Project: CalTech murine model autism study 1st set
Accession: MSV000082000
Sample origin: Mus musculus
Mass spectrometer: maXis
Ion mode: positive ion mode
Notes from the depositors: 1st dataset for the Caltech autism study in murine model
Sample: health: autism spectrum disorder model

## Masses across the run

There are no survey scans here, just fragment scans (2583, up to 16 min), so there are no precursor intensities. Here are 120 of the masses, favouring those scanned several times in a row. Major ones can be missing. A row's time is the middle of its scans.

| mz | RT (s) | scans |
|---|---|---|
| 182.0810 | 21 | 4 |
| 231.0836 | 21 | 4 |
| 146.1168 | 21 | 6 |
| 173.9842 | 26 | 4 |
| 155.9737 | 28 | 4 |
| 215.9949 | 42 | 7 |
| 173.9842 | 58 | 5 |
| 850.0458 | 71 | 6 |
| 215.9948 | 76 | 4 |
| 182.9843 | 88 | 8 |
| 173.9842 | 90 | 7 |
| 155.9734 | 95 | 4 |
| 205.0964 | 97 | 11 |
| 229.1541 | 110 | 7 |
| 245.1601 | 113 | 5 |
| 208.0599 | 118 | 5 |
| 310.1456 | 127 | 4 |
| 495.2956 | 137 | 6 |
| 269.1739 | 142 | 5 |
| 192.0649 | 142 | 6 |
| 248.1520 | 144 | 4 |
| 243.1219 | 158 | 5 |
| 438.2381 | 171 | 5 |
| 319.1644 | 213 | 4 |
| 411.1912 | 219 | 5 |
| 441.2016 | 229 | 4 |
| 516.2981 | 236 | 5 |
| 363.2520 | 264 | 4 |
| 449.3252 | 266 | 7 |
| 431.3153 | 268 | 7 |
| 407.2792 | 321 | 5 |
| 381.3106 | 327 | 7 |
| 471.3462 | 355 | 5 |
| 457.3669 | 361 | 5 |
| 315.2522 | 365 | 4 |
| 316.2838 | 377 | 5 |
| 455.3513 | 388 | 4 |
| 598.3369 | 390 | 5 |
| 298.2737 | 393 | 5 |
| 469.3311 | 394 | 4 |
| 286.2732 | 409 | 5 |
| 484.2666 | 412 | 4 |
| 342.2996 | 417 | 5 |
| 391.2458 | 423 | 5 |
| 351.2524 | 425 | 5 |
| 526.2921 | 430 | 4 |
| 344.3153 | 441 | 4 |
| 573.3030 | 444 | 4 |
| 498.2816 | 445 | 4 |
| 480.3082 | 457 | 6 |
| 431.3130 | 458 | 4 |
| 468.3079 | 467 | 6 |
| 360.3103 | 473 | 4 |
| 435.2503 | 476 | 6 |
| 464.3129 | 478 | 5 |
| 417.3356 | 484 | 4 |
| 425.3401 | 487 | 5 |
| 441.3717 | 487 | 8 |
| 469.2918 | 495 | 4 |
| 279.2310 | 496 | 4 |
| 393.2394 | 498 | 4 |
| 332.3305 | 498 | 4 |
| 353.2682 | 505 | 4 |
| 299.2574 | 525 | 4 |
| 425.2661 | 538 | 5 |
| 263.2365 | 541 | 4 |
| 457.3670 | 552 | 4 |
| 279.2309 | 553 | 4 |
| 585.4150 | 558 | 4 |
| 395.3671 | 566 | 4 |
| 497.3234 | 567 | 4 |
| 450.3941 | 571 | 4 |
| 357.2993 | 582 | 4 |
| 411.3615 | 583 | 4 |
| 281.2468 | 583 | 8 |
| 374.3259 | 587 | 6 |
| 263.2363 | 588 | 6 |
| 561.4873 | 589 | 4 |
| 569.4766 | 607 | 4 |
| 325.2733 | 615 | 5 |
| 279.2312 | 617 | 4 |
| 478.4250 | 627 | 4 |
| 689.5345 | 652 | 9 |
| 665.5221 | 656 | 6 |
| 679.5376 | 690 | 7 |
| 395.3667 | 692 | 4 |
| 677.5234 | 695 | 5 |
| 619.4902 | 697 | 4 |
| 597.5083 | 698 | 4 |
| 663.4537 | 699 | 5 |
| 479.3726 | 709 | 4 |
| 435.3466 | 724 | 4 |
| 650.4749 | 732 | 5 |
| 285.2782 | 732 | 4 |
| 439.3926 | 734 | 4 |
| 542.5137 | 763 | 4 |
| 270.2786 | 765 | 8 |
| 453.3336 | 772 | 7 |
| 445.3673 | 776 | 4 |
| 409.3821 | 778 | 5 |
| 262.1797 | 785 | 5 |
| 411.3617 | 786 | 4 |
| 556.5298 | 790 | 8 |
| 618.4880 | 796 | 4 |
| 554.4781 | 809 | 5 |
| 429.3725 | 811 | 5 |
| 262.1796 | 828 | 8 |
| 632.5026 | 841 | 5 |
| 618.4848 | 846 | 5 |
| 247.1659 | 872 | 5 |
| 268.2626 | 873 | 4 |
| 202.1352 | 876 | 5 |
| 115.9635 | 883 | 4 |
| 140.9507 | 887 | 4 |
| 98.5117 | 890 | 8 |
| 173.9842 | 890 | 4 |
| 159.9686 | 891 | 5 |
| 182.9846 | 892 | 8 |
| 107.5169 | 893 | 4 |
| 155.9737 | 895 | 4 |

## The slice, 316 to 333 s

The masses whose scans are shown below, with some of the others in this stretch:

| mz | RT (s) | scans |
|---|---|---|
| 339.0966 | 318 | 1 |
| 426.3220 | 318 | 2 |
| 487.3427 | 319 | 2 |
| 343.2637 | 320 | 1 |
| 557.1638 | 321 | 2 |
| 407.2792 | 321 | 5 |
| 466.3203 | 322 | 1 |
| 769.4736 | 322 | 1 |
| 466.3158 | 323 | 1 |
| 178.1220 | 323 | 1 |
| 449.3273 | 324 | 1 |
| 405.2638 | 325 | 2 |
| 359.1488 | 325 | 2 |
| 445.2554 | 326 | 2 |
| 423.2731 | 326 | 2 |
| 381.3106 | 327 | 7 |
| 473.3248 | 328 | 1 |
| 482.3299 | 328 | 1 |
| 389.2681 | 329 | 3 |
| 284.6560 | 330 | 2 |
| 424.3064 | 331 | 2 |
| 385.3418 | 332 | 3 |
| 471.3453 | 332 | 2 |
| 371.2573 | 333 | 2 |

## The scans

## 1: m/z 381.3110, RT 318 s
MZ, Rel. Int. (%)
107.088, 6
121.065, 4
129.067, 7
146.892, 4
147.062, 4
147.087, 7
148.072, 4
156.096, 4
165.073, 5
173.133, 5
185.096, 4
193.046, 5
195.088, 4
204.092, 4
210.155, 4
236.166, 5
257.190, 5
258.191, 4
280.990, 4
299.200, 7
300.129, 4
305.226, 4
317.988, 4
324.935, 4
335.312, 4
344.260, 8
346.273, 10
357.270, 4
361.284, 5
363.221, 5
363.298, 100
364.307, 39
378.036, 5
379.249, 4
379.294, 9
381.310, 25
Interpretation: Ion formula probably C22H41N2O3+. Estimated probability 0.59.
Assigned peaks:
- 381.310 C22H41N2O3+ precursor
- 364.307 C22H40N2O2+•
- 363.298 C22H39N2O2+ (H2O lost)
- 346.273 C22H36NO2+ (H2O + NH3 lost)

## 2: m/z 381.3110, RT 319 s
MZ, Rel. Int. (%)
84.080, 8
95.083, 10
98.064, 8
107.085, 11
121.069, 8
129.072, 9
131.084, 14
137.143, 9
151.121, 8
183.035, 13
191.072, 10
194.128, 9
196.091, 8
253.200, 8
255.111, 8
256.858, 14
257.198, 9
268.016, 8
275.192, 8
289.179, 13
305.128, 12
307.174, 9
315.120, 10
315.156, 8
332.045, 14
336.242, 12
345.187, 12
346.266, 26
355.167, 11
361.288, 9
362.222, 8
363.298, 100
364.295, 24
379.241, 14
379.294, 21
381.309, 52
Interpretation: Ion formula probably C22H41N2O3+. A better scan would help confirm this.

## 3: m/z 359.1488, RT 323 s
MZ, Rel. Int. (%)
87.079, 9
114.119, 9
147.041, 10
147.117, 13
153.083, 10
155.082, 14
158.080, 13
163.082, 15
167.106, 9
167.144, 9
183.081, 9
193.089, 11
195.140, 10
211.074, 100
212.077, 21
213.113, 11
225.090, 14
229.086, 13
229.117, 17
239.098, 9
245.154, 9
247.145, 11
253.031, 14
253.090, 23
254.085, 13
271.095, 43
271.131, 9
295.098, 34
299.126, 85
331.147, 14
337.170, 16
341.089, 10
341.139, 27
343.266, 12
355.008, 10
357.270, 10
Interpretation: Ion formula probably C20H23O6+.

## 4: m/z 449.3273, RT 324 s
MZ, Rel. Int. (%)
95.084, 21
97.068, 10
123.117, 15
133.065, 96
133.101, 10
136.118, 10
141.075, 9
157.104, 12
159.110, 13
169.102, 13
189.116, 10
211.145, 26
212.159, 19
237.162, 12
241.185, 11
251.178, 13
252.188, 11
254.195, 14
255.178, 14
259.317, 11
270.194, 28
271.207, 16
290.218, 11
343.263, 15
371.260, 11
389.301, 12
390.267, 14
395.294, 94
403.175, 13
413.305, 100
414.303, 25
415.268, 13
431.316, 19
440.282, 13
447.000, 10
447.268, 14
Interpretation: Neutral losses: H2O to 431.316, 2 H2O to 413.305, 3 H2O to 395.294. Formula: undetermined. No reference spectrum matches.

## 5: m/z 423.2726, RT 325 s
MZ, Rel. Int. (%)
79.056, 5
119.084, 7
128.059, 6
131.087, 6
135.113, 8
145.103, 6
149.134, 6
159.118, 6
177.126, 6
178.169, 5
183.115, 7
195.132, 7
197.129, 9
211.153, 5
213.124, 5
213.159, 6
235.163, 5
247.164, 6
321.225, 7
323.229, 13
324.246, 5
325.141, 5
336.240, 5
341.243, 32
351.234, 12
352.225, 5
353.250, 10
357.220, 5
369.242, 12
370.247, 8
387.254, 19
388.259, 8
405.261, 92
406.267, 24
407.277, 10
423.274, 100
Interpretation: C24H39O6+; most likely C24H38O6 as [M+H]+. No structure assigned.

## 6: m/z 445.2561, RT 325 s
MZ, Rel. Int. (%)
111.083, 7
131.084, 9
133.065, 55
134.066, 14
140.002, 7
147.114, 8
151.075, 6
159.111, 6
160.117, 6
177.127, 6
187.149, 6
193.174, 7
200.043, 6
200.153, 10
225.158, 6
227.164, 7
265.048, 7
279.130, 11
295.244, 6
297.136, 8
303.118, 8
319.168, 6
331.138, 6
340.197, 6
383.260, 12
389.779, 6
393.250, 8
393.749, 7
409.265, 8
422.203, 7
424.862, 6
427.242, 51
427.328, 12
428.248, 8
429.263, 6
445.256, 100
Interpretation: Elutes with scan 5, and together they fit one molecule, C24H38O6, as [M+H]+ there and [M+Na]+ here. So this ion is probably C24H38NaO6+.

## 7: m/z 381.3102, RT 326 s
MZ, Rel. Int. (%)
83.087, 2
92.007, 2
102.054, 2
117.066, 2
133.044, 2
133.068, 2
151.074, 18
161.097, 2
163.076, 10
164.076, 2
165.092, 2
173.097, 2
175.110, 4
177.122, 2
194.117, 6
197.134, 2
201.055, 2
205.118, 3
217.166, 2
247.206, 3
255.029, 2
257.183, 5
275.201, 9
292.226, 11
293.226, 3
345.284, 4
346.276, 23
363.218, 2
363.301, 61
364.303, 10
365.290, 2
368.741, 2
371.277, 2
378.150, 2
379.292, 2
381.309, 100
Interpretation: Ion formula probably C22H41N2O3+. A better scan would help confirm this.

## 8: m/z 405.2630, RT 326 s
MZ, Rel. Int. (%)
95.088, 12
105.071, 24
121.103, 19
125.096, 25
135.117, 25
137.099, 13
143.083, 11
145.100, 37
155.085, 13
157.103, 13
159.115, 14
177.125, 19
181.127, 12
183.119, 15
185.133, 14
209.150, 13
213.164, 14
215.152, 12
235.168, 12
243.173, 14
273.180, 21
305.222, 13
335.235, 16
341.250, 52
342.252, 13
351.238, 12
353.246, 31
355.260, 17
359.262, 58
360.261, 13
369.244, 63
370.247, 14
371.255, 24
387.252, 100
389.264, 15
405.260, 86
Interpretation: Ion formula C24H37O5+; adduct and structure open.

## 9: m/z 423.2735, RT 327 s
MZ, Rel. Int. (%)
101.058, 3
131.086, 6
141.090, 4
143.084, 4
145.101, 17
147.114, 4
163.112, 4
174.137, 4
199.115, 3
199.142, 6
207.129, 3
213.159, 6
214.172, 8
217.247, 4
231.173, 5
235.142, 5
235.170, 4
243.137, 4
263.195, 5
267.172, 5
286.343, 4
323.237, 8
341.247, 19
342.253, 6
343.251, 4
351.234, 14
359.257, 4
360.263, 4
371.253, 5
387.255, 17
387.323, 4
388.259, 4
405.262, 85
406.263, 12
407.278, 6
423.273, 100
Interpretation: C24H39O6+; most likely C24H38O6 as [M+H]+. No structure assigned. Estimated probability 0.83.
Assigned peaks:
- 423.273 C24H39O6+ precursor
- 405.262 C24H37O5+ (H2O lost)
- 359.257 C23H35O3+ (CH2O2 + H2O lost)
- 341.247 C23H33O2+
- 231.173 C16H23O+
- 163.112 C11H15O+
- 145.101 C11H13+
- 141.090 C8H13O2+
- 131.086 C10H11+

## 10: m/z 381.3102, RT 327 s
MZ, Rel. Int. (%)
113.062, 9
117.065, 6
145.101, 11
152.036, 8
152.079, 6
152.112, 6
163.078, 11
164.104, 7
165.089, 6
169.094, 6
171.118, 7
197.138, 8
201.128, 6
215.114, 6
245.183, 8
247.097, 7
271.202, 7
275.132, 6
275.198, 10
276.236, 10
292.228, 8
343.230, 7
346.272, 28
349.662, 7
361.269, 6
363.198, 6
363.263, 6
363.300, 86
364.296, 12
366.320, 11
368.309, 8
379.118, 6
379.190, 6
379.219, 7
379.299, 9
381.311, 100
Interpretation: Ion formula probably C22H41N2O3+. Estimated probability 0.87.
Assigned peaks:
- 381.311 C22H41N2O3+ precursor
- 363.300 C22H39N2O2+ (H2O lost)
- 346.272 C22H36NO2+ (H2O + NH3 lost)
- 145.101 C11H13+
- 117.065 C4H9N2O2+

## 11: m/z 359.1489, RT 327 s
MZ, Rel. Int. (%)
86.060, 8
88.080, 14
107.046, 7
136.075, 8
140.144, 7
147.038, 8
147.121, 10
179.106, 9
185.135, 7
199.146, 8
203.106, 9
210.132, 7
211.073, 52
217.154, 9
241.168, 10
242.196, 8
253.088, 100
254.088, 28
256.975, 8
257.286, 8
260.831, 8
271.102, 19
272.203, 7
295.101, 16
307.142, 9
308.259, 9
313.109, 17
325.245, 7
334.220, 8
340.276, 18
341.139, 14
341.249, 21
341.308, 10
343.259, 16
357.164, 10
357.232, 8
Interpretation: Ion formula probably C20H23O6+. A better scan would help confirm this.

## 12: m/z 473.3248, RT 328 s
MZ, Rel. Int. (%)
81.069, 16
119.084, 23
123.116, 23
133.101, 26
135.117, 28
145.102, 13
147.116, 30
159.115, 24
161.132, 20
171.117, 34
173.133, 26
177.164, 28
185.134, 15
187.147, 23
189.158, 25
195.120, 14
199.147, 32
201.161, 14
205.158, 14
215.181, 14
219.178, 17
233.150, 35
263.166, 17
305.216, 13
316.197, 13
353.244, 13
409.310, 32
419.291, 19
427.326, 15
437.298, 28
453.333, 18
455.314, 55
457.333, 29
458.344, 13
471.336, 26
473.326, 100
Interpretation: Ion formula C29H45O5+; adduct and structure open.

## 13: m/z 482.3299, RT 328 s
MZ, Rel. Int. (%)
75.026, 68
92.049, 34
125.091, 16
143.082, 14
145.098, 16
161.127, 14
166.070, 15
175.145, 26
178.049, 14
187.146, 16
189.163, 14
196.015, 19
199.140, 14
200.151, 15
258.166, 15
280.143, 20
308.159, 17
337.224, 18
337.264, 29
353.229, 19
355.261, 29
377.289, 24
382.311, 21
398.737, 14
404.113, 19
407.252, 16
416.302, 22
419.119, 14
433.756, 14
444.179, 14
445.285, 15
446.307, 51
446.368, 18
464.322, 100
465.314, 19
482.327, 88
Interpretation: Neutral losses: 2 H2O to 446.307. Small ions: 92.049 C6H6N+. Formula: undetermined. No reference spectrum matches.

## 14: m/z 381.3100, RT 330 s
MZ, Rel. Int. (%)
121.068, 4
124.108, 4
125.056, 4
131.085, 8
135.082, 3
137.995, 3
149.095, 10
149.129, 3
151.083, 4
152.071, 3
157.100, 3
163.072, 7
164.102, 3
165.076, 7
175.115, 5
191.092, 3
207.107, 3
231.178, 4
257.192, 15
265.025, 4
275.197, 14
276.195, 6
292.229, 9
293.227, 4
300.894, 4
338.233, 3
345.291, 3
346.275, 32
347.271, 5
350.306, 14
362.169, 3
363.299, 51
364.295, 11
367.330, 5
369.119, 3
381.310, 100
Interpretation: Ion formula probably C22H41N2O3+. A better scan would help confirm this.

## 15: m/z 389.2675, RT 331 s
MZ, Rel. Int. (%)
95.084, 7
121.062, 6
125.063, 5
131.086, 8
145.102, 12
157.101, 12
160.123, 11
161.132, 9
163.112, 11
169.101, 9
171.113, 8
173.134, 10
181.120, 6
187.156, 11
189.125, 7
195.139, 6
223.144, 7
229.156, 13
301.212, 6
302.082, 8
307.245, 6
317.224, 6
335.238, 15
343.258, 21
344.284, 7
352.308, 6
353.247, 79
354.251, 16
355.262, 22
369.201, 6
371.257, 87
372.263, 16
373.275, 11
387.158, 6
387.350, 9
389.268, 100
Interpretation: Ion formula C24H37O4+; adduct and structure open. Estimated probability 1.00. Likely class: Steroids and steroid derivatives.
Possible structures (probability):
- CC(CCC(=O)O)C1CCC2C3C(O)C(O)C4CC(O)CCC4(C)C3CC(O)C12C as [M+H-2H2O]+ (9%)
- 3,12-Diketocholanic acid, CC(CCC(=O)O)C1CCC2C3CCC4CC(=O)CCC4(C)C3CC(=O)C12C as [M+H]+ (5%)
- 3beta-Hydroxy-11-oxo-5beta-chol-8-en-24-oic Acid, CC(CCC(=O)O)C1CCC2C3=C(C(=O)CC21C)C1(C)CCC(O)CC1CC3 as [M+H]+ (4%)
- 7alpha-hydroxy-3-oxochol-4-en-24-oate, CC(CCC(=O)O)C1CCC2C3C(O)CC4=CC(=O)CCC4(C)C3CCC12C as [M+H]+ (3%)
- other (79%)
Assigned peaks:
- 389.268 C24H37O4+ precursor
- 371.257 C24H35O3+ (H2O lost)
- 353.247 C24H33O2+ (2 H2O lost)
- 317.224 C24H29+
- 169.101 C13H13+
- 161.132 C12H17+
- 160.123 C12H16+•
- 157.101 C12H13+
- 131.086 C10H11+

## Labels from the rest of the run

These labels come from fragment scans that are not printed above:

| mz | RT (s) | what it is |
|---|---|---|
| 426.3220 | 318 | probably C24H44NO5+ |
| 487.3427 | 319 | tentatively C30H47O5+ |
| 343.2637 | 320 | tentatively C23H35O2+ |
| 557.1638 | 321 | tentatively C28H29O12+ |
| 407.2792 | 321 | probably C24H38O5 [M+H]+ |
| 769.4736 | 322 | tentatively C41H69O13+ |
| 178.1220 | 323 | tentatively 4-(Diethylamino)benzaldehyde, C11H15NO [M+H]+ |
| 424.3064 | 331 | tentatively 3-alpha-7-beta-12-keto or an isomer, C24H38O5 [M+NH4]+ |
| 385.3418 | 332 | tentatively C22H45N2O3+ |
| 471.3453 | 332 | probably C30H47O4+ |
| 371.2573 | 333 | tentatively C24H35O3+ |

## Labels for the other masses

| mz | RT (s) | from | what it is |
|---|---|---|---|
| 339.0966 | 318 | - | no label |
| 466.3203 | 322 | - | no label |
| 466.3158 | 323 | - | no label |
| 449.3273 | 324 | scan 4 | no label |
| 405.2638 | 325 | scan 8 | probably C24H37O5+ |
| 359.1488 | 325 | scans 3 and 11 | tentatively C20H23O6+ |
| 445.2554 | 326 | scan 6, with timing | probably [M+Na]+ of the molecule that gives 423.2731 (C24H38O6) |
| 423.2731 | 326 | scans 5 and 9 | probably C24H38O6 [M+H]+ |
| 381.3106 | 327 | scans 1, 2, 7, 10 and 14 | tentatively C22H41N2O3+ |
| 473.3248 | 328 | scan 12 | probably C29H45O5+ |
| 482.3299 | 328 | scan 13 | no label |
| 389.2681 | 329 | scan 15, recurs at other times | C24H37O4+ (perhaps background, or a peak's tail) |
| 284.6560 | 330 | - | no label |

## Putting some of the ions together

- At 326 s, 2 masses probably come from one molecule, C24H38O6: 423.2731 [M+H]+ and 445.2554 [M+Na]+.